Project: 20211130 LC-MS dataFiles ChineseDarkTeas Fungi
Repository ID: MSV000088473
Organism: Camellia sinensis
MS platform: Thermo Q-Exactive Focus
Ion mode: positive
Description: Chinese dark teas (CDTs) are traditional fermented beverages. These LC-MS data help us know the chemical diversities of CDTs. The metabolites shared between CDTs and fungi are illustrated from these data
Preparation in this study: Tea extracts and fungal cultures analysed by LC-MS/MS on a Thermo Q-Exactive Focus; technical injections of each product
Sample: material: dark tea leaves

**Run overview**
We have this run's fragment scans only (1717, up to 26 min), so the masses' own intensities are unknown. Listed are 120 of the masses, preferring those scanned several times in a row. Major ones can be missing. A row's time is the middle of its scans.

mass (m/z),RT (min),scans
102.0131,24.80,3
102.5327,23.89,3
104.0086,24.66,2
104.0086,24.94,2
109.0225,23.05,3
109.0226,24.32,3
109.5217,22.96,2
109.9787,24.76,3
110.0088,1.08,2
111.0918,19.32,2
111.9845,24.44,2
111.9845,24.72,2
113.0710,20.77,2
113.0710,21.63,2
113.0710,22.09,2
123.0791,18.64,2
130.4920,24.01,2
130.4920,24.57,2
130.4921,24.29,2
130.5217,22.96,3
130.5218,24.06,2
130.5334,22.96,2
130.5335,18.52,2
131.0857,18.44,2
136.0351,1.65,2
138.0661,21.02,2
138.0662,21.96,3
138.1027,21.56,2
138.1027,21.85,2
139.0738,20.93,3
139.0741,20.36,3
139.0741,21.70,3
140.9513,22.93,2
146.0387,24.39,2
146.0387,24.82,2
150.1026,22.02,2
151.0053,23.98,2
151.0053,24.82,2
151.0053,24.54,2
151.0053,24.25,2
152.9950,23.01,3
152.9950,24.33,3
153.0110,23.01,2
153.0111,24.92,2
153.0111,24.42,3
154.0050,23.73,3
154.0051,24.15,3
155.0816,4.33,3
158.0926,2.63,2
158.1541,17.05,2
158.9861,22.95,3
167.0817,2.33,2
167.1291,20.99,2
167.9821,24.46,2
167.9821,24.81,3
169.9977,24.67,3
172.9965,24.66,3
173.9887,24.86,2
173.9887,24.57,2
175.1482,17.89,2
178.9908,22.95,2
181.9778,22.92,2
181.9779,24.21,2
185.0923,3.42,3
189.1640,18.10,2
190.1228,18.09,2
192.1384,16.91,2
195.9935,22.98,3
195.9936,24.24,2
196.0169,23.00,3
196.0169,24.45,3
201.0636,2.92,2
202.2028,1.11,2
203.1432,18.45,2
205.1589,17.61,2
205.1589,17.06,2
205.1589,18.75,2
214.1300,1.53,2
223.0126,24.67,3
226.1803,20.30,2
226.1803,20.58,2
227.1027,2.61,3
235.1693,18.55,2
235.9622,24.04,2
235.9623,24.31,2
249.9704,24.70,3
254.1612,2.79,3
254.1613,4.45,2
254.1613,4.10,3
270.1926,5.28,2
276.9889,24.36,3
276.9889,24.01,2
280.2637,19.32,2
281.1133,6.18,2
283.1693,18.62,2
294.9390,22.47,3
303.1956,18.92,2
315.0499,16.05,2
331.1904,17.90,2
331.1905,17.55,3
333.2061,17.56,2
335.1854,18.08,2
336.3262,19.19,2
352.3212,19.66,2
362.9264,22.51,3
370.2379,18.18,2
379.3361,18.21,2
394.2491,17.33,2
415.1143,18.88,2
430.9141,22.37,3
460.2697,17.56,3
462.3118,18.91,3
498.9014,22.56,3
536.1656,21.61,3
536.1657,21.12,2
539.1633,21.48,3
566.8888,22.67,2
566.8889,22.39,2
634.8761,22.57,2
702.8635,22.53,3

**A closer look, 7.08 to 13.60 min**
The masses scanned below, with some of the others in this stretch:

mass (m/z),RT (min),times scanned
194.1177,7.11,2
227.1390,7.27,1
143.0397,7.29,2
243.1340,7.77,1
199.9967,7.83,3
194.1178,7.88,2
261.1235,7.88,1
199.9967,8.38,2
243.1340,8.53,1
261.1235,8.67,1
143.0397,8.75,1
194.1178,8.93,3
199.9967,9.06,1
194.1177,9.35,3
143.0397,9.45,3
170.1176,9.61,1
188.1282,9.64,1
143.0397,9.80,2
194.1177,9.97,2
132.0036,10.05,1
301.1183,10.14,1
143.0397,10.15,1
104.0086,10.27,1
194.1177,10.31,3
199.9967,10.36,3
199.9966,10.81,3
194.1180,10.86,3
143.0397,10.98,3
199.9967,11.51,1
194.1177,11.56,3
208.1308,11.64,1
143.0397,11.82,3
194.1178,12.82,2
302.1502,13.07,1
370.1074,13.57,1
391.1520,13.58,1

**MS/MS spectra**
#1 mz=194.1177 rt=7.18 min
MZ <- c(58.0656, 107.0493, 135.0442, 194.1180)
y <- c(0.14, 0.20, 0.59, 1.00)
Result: Ion C11H16NO2+, likely [M]+ of C11H16NO2; structure open. Estimated probability 0.87.
Annotated peaks:
  m/z 194.1180 precursor
  m/z 135.0442 C8H7O2+
  m/z 107.0493 C7H7O+
  m/z 58.0656 C3H8N+
Ranked candidates for C11H16NO2 [M]+:
  0.52 (4-carboxyphenyl)methyl-trimethylazanium, C[N+](C)(C)Cc1ccc(C(=O)O)cc1
  0.06 (3-carboxyphenyl)methyl-trimethylazanium, C[N+](C)(C)Cc1cccc(C(=O)O)c1
  0.42 other

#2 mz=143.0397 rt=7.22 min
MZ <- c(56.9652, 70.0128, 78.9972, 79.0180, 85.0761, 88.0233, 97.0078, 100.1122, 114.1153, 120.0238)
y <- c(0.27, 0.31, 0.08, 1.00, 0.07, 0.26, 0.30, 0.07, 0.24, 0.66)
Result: No confident formula. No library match.

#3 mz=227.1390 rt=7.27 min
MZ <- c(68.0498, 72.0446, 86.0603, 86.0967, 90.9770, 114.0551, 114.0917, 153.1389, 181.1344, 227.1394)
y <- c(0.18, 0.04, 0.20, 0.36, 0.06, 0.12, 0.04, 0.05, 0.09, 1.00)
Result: [M+H]+ of C11H18N2O3. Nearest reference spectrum cyclo(L-Leu-L-4-Hyp), CC(C)CC1NC(=O)C2CC(O)CN2C1=O; the fit is partial, so an isomer is as likely. (Organic acids and derivatives > Carboxylic acids and derivatives).
Annotated peaks:
  m/z 227.1394 precursor
  m/z 181.1344 C10H17N2O+
  m/z 153.1389 C9H17N2+
  m/z 114.0917 C6H12NO+
  m/z 114.0551 C5H8NO2+
  m/z 86.0967 C5H12N+
  m/z 86.0603 C4H8NO+
  m/z 72.0446 C3H6NO+
  m/z 68.0498 C4H6N+

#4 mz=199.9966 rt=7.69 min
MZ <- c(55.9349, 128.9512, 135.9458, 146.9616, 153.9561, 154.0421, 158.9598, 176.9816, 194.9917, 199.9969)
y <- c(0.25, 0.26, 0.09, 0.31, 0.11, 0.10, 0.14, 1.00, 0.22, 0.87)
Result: Reads as inorganic or metal-containing ion. Estimated probability 0.80.

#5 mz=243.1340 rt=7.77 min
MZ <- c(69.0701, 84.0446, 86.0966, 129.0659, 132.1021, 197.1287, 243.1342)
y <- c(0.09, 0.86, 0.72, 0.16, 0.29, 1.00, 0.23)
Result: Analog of Pyroglutamylvaline (CC(C)C(NC(=O)C1CCC(=O)N1)C(=O)O); mass difference +14.0157, +CH2. 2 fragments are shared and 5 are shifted. Formula C11H18N2O4, [M+H]+. Probably one more CH2 (methylated form or homolog); the site is not known. The link is tentative.
Annotated peaks:
  m/z 243.1342 precursor
  m/z 197.1287 C10H17N2O2+
  m/z 132.1021 C6H14NO2+
  m/z 129.0659 C5H9N2O2+
  m/z 86.0966 C5H12N+
  m/z 84.0446 C4H6NO+
  m/z 69.0701 C5H9+

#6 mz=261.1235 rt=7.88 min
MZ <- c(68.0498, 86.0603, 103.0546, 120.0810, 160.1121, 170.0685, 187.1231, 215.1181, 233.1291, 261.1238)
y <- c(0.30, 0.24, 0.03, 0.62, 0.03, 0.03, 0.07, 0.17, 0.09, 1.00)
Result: [M+H]+ of C14H16N2O3; probably cyclo(-L-Phe-D-6-Hyp), O=C1C(Cc2ccccc2)N=C(O)C2(O)CCCN12 or a near isomer. Estimated probability 0.72. Likely class: Carboxylic acids and derivatives.
Annotated peaks:
  m/z 261.1238 precursor
  m/z 233.1291 C13H17N2O2+
  m/z 215.1181 C13H15N2O+
  m/z 187.1231 C12H15N2+
  m/z 160.1121 C11H14N+
  m/z 120.0810 C8H10N+
  m/z 103.0546 C8H7+
  m/z 86.0603 C4H8NO+
  m/z 68.0498 C4H6N+

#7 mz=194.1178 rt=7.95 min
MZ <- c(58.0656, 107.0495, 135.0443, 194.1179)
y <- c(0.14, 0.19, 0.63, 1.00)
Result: Ion C11H16NO2+, likely [M]+ of C11H16NO2; structure open. Estimated probability 0.87.
Annotated peaks:
  m/z 194.1179 precursor
  m/z 135.0443 C8H7O2+
  m/z 107.0495 C7H7O+
  m/z 58.0656 C3H8N+
Ranked candidates for C11H16NO2 [M]+:
  0.52 (4-carboxyphenyl)methyl-trimethylazanium, C[N+](C)(C)Cc1ccc(C(=O)O)cc1
  0.06 (3-carboxyphenyl)methyl-trimethylazanium, C[N+](C)(C)Cc1cccc(C(=O)O)c1
  0.42 other

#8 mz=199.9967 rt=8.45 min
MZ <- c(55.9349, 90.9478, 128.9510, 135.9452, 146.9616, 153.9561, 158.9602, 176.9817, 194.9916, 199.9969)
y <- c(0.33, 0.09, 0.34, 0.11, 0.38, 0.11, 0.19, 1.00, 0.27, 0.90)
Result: Reads as inorganic or metal-containing ion. Estimated probability 0.80.

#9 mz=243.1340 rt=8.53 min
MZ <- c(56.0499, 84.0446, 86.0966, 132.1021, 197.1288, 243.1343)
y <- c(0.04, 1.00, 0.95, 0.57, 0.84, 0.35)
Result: Ion C11H19N2O4+, likely [M+H]+ of C11H18N2O4; structure open. Estimated probability 0.82. Likely class: Carboxylic acids and derivatives.
Annotated peaks:
  m/z 243.1343 precursor
  m/z 197.1288 C10H17N2O2+
  m/z 132.1021 C6H14NO2+
  m/z 86.0966 C5H12N+
  m/z 84.0446 C4H6NO+
  m/z 56.0499 C3H6N+
Ranked candidates for C11H18N2O4 [M+H]+:
  0.04 3-(5-butan-2-yl-3,6-dioxopiperazin-2-yl)propanoic acid, CCC(C)C1NC(=O)C(CCC(=O)O)NC1=O
  0.04 PyroglutamylIsoleucine, CCC(C)C(NC(=O)C1CCC(=O)N1)C(=O)O
  0.04 Pyroglutamylleucine, CC(C)CC(NC(=O)C1CCC(=O)N1)C(=O)O
  0.88 other

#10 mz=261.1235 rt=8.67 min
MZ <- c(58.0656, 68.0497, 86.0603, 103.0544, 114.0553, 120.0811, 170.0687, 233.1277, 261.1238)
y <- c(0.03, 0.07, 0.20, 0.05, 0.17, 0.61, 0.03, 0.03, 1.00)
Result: Formula C14H16N2O3, ion [M+H]+. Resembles cyclo(Phe-4-Hyp) (O=C1NC(Cc2ccccc2)C(=O)N2CC(O)CC12) but not peak for peak; possibly an isomer. Could also be cyclo(-L-Phe-D-6-Hyp) (O=C1C(Cc2ccccc2)NC(=O)C2(O)CCCN12).
Annotated peaks:
  m/z 261.1238 precursor
  m/z 120.0811 C8H10N+
  m/z 114.0553 C5H8NO2+
  m/z 103.0544 C8H7+
  m/z 86.0603 C4H8NO+
  m/z 68.0497 C4H6N+
  m/z 58.0656 C3H8N+

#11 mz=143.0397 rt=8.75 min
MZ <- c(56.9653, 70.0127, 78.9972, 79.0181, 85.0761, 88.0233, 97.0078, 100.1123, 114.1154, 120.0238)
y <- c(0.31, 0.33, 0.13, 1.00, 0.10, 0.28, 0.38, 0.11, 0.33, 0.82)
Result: No confident formula. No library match.

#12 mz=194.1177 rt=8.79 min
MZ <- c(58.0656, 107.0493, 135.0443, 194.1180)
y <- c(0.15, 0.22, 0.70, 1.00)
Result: Ion C11H16NO2+, likely [M]+ of C11H16NO2; structure open. Estimated probability 0.87.
Annotated peaks:
  m/z 194.1180 precursor
  m/z 135.0443 C8H7O2+
  m/z 107.0493 C7H7O+
  m/z 58.0656 C3H8N+
Ranked candidates for C11H16NO2 [M]+:
  0.52 (4-carboxyphenyl)methyl-trimethylazanium, C[N+](C)(C)Cc1ccc(C(=O)O)cc1
  0.06 (3-carboxyphenyl)methyl-trimethylazanium, C[N+](C)(C)Cc1cccc(C(=O)O)c1
  0.42 other

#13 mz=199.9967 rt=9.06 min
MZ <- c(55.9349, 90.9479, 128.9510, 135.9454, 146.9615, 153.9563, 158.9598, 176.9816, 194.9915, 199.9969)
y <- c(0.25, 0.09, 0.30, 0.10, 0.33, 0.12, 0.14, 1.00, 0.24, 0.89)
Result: Reads as inorganic or metal-containing ion. Estimated probability 0.80.

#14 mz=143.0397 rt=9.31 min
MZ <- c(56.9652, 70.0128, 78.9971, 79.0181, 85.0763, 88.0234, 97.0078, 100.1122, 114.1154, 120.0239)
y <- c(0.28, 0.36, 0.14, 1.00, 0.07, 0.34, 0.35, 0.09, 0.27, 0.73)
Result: No confident formula. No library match.

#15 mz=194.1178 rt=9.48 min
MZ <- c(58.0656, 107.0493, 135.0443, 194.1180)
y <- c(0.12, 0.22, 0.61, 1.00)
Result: Ion C11H16NO2+, likely [M]+ of C11H16NO2; structure open. Estimated probability 0.87.
Annotated peaks:
  m/z 194.1180 precursor
  m/z 135.0443 C8H7O2+
  m/z 107.0493 C7H7O+
  m/z 58.0656 C3H8N+
Ranked candidates for C11H16NO2 [M]+:
  0.52 (4-carboxyphenyl)methyl-trimethylazanium, C[N+](C)(C)Cc1ccc(C(=O)O)cc1
  0.06 (3-carboxyphenyl)methyl-trimethylazanium, C[N+](C)(C)Cc1cccc(C(=O)O)c1
  0.42 other

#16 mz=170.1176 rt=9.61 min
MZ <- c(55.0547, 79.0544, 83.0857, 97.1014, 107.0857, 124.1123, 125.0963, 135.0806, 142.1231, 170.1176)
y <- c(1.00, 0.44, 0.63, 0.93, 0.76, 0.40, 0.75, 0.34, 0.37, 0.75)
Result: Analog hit: Azelaic acid | O=C(O)CCCCCCCC(=O)O | [M+H-H2O]+ | delta -0.9840 | +HN -O. (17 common, 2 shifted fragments) That gives C9H16NO2+. Treat the relationship as a lead only.
Annotated peaks:
  m/z 170.1176 precursor
  m/z 135.0806 C9H11O+
  m/z 125.0963 C8H13O+
  m/z 124.1123 C8H14N+
  m/z 107.0857 C8H11+
  m/z 97.1014 C7H13+
  m/z 83.0857 C6H11+
  m/z 79.0544 C6H7+
  m/z 55.0547 C4H7+

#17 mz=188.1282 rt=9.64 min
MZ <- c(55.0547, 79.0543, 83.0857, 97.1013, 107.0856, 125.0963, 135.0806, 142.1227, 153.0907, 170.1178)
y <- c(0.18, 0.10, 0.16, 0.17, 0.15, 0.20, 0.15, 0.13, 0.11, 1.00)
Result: [M+H]+ of C9H17NO3; best candidate, uncertain: 9-amino-9-oxononanoic acid, NC(=O)CCCCCCCC(=O)O. Estimated probability 0.52.
Annotated peaks:
  m/z 170.1178 C9H16NO2+
  m/z 153.0907 C9H13O2+
  m/z 142.1227 C8H16NO+
  m/z 135.0806 C9H11O+
  m/z 125.0963 C8H13O+
  m/z 107.0856 C8H11+
  m/z 97.1013 C7H13+
  m/z 83.0857 C6H11+
  m/z 79.0543 C6H7+
  m/z 55.0547 C4H7+
Ranked candidates for C9H17NO3 [M+H]+:
  0.52 9-amino-9-oxononanoic acid, NC(=O)CCCCCCCC(=O)O
  0.07 8-amino-7-oxononanoic acid, CC(N)C(=O)CCCCCC(=O)O
  0.05 8-amino-2-methyl-8-oxooctanoic acid, CC(CCCCCC(N)=O)C(=O)O
  0.36 other

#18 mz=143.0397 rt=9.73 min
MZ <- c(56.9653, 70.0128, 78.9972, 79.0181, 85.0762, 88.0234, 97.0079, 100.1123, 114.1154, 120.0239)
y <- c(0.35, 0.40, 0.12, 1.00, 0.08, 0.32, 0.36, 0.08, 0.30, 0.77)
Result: No confident formula. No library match.

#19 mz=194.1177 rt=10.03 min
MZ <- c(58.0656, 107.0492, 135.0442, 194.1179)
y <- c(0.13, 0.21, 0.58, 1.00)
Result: Ion C11H16NO2+, likely [M]+ of C11H16NO2; structure open. Estimated probability 0.87.
Annotated peaks:
  m/z 194.1179 precursor
  m/z 135.0442 C8H7O2+
  m/z 107.0492 C7H7O+
  m/z 58.0656 C3H8N+
Ranked candidates for C11H16NO2 [M]+:
  0.52 (4-carboxyphenyl)methyl-trimethylazanium, C[N+](C)(C)Cc1ccc(C(=O)O)cc1
  0.06 (3-carboxyphenyl)methyl-trimethylazanium, C[N+](C)(C)Cc1cccc(C(=O)O)c1
  0.42 other

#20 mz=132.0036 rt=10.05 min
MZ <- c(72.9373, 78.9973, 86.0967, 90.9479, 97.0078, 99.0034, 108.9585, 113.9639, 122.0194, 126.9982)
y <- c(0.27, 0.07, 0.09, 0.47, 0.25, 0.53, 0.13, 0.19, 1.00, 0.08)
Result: Reads as inorganic or metal-containing ion. A better scan would help confirm this. Estimated probability 0.78.

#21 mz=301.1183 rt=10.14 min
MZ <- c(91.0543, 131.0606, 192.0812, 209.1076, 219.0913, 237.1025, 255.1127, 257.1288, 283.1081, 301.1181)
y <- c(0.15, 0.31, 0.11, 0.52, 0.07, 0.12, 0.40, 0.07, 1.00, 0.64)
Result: Ion C16H17N2O4+, likely [M+H]+ of C16H16N2O4; structure open. Estimated probability 0.92.
Annotated peaks:
  m/z 301.1181 precursor
  m/z 283.1081 C16H15N2O3+
  m/z 257.1288 C15H17N2O2+
  m/z 255.1127 C15H15N2O2+
  m/z 237.1025 C15H13N2O+
  m/z 219.0913 C15H11N2+
  m/z 209.1076 C14H13N2+
  m/z 192.0812 C14H10N+
  m/z 131.0606 C8H7N2+
  m/z 91.0543 C7H7+
Ranked candidates for C16H16N2O4 [M+H]+:
  0.08 2-amino-5-[2-(4-amino-3-carboxyphenyl)ethyl]benzoic acid, Nc1ccc(CCc2ccc(N)c(C(=O)O)c2)cc1C(=O)O
  0.06 NC1=C(N)C(C(=O)O)(C(=O)O)C(C=Cc2ccccc2)C=C1
  0.03 Nc1ccc(-c2ccc(N)c(CC(=O)O)c2)cc1CC(=O)O
  0.83 other

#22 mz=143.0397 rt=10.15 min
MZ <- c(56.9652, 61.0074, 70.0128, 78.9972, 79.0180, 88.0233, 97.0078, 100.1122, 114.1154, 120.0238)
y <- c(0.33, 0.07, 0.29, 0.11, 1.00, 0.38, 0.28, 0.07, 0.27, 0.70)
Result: No confident formula. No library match.

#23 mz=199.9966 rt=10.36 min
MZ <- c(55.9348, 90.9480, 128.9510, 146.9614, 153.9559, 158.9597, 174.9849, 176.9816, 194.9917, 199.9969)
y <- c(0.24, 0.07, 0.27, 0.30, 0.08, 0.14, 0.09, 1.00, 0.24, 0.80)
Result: Reads as inorganic or metal-containing ion. Estimated probability 0.80.

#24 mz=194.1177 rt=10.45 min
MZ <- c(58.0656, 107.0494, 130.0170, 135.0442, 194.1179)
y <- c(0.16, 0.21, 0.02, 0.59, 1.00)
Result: Ion C11H16NO2+, likely [M]+ of C11H16NO2; structure open. Estimated probability 0.87.
Annotated peaks:
  m/z 194.1179 precursor
  m/z 135.0442 C8H7O2+
  m/z 107.0494 C7H7O+
  m/z 58.0656 C3H8N+
Ranked candidates for C11H16NO2 [M]+:
  0.52 (4-carboxyphenyl)methyl-trimethylazanium, C[N+](C)(C)Cc1ccc(C(=O)O)cc1
  0.06 (3-carboxyphenyl)methyl-trimethylazanium, C[N+](C)(C)Cc1cccc(C(=O)O)c1
  0.42 other

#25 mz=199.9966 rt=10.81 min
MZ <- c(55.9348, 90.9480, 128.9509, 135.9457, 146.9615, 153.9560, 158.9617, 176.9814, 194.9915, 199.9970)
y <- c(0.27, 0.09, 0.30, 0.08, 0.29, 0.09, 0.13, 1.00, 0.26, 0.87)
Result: Reads as inorganic or metal-containing ion. Estimated probability 0.80.

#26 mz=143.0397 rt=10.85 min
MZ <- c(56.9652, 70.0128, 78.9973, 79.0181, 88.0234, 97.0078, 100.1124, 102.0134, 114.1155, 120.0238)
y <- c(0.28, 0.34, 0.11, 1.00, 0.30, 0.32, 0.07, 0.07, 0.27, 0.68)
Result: No confident formula. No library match.

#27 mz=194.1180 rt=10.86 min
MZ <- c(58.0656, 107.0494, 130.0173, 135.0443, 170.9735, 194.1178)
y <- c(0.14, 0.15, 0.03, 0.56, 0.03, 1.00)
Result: Ion C11H16NO2+, likely [M]+ of C11H16NO2; structure open. Estimated probability 0.87.
Annotated peaks:
  m/z 194.1178 precursor
  m/z 135.0443 C8H7O2+
  m/z 107.0494 C7H7O+
  m/z 58.0656 C3H8N+
Ranked candidates for C11H16NO2 [M]+:
  0.52 (4-carboxyphenyl)methyl-trimethylazanium, C[N+](C)(C)Cc1ccc(C(=O)O)cc1
  0.06 (3-carboxyphenyl)methyl-trimethylazanium, C[N+](C)(C)Cc1cccc(C(=O)O)c1
  0.42 other

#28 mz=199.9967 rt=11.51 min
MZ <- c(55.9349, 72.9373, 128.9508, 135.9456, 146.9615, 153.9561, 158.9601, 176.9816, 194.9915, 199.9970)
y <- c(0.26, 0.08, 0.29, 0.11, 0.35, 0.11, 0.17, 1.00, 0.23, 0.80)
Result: Reads as inorganic or metal-containing ion. Estimated probability 0.80.

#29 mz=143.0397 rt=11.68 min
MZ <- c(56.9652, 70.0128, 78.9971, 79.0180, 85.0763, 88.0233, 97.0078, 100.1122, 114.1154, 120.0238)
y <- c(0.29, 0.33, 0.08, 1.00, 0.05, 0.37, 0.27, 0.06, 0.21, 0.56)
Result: No confident formula. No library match.

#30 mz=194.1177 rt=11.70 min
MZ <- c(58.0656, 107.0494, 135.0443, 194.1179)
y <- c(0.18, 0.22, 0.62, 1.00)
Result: Ion C11H16NO2+, likely [M]+ of C11H16NO2; structure open. Estimated probability 0.87.
Annotated peaks:
  m/z 194.1179 precursor
  m/z 135.0443 C8H7O2+
  m/z 107.0494 C7H7O+
  m/z 58.0656 C3H8N+
Ranked candidates for C11H16NO2 [M]+:
  0.52 (4-carboxyphenyl)methyl-trimethylazanium, C[N+](C)(C)Cc1ccc(C(=O)O)cc1
  0.06 (3-carboxyphenyl)methyl-trimethylazanium, C[N+](C)(C)Cc1cccc(C(=O)O)c1
  0.42 other

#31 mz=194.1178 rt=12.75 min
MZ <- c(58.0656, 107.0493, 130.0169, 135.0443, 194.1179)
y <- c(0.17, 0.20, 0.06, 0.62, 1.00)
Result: Ion C11H16NO2+, likely [M]+ of C11H16NO2; structure open. Estimated probability 0.87.
Annotated peaks:
  m/z 194.1179 precursor
  m/z 135.0443 C8H7O2+
  m/z 107.0493 C7H7O+
  m/z 58.0656 C3H8N+
Ranked candidates for C11H16NO2 [M]+:
  0.52 (4-carboxyphenyl)methyl-trimethylazanium, C[N+](C)(C)Cc1ccc(C(=O)O)cc1
  0.06 (3-carboxyphenyl)methyl-trimethylazanium, C[N+](C)(C)Cc1cccc(C(=O)O)c1
  0.42 other

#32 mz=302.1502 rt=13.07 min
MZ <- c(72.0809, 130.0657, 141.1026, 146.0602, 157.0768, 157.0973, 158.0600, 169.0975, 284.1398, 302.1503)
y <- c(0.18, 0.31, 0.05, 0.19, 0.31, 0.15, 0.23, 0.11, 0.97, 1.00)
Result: [M+H]+ of C16H19N3O3; a weak lead is CC(C)C1NC(=O)C2CC3(O)c4ccccc4NC3N2C1=O or something close to it. Estimated probability 0.58.
Annotated peaks:
  m/z 302.1503 precursor
  m/z 284.1398 C16H18N3O2+
  m/z 169.0975 C8H13N2O2+
  m/z 158.0600 C10H8NO+
  m/z 157.0973 C7H13N2O2+
  m/z 157.0768 C10H9N2+
  m/z 146.0602 C9H8NO+
  m/z 141.1026 C7H13N2O+
  m/z 130.0657 C9H8N+
  m/z 72.0809 C4H10N+

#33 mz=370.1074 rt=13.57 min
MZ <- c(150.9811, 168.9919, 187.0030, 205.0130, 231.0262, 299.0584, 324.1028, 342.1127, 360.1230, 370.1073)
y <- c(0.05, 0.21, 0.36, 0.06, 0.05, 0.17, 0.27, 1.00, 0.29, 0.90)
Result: Mass differences fit CO to 342.1127, CH2O2 to 324.1028. Candidate ion formulas, none certain: C15H20N3O6S+ 0.61. Top candidate: [M+H]+ of C15H19N3O6S. Assuming C15H20N3O6S+: assigned ions: 342.1127 C14H20N3O5S+, 324.1028 C14H18N3O4S+, 299.0584 C13H15O6S+, 168.9919 C2H5N2O5S+, 150.9811 C2H3N2O4S+. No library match.

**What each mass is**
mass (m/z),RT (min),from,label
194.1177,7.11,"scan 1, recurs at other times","probably C11H16NO2 [M]+ (perhaps background, or a peak's tail)"
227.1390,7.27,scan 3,"tentatively cyclo(L-Leu-L-4-Hyp) or an isomer, C11H18N2O3 [M+H]+"
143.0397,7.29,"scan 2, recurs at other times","unknown (perhaps background, or a peak's tail)"
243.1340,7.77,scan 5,probably C11H18N2O4 [M+H]+
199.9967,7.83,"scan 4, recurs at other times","probably an inorganic or metal-containing ion (perhaps background, or a peak's tail)"
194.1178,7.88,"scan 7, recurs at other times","probably C11H16NO2 [M]+ (perhaps background, or a peak's tail)"
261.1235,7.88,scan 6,"likely cyclo(-L-Phe-D-6-Hyp) or an isomer, C14H16N2O3 [M+H]+"
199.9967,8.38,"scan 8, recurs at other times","probably an inorganic or metal-containing ion (perhaps background, or a peak's tail)"
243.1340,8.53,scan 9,probably C11H18N2O4 [M+H]+
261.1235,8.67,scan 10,"tentatively cyclo(Phe-4-Hyp) or an isomer, C14H16N2O3 [M+H]+"
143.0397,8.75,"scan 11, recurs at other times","unknown (perhaps background, or a peak's tail)"
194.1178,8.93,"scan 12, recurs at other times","probably C11H16NO2 [M]+ (perhaps background, or a peak's tail)"
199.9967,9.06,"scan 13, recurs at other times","probably an inorganic or metal-containing ion (perhaps background, or a peak's tail)"
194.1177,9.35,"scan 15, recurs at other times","probably C11H16NO2 [M]+ (perhaps background, or a peak's tail)"
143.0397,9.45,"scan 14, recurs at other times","unknown (perhaps background, or a peak's tail)"
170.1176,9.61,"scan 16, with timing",probably [M+H-H2O]+ of the molecule that gives 188.1282 (tentatively 9-amino-9-oxononanoic acid)
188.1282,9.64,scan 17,"tentatively 9-amino-9-oxononanoic acid, C9H17NO3 [M+H]+"
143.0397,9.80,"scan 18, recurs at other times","unknown (perhaps background, or a peak's tail)"
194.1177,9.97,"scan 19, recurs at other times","probably C11H16NO2 [M]+ (perhaps background, or a peak's tail)"
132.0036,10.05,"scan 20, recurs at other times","probably an inorganic or metal-containing ion (perhaps background, or a peak's tail)"
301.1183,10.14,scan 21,probably C16H16N2O4 [M+H]+
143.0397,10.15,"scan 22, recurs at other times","unknown (perhaps background, or a peak's tail)"
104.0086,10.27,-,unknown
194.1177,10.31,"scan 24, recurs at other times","probably C11H16NO2 [M]+ (perhaps background, or a peak's tail)"
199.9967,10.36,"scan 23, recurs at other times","probably an inorganic or metal-containing ion (perhaps background, or a peak's tail)"
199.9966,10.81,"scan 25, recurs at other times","probably an inorganic or metal-containing ion (perhaps background, or a peak's tail)"
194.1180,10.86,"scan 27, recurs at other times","probably C11H16NO2 [M]+ (perhaps background, or a peak's tail)"
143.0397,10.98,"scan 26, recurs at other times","unknown (perhaps background, or a peak's tail)"
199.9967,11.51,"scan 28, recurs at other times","probably an inorganic or metal-containing ion (perhaps background, or a peak's tail)"
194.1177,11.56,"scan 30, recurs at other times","probably C11H16NO2 [M]+ (perhaps background, or a peak's tail)"
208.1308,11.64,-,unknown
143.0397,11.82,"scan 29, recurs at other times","unknown (perhaps background, or a peak's tail)"
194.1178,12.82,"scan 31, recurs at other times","probably C11H16NO2 [M]+ (perhaps background, or a peak's tail)"
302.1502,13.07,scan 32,"tentatively CC(C)C1NC(=O)C2CC3(O)c4ccccc4NC3N2C1=O or an isomer, C16H19N3O3 [M+H]+"
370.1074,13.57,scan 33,unknown
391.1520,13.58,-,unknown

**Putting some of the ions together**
- At 9.64 min, 2 masses probably come from one molecule, tentatively 9-amino-9-oxononanoic acid (C9H17NO3): 188.1282 [M+H]+ and 170.1176 [M+H-H2O]+.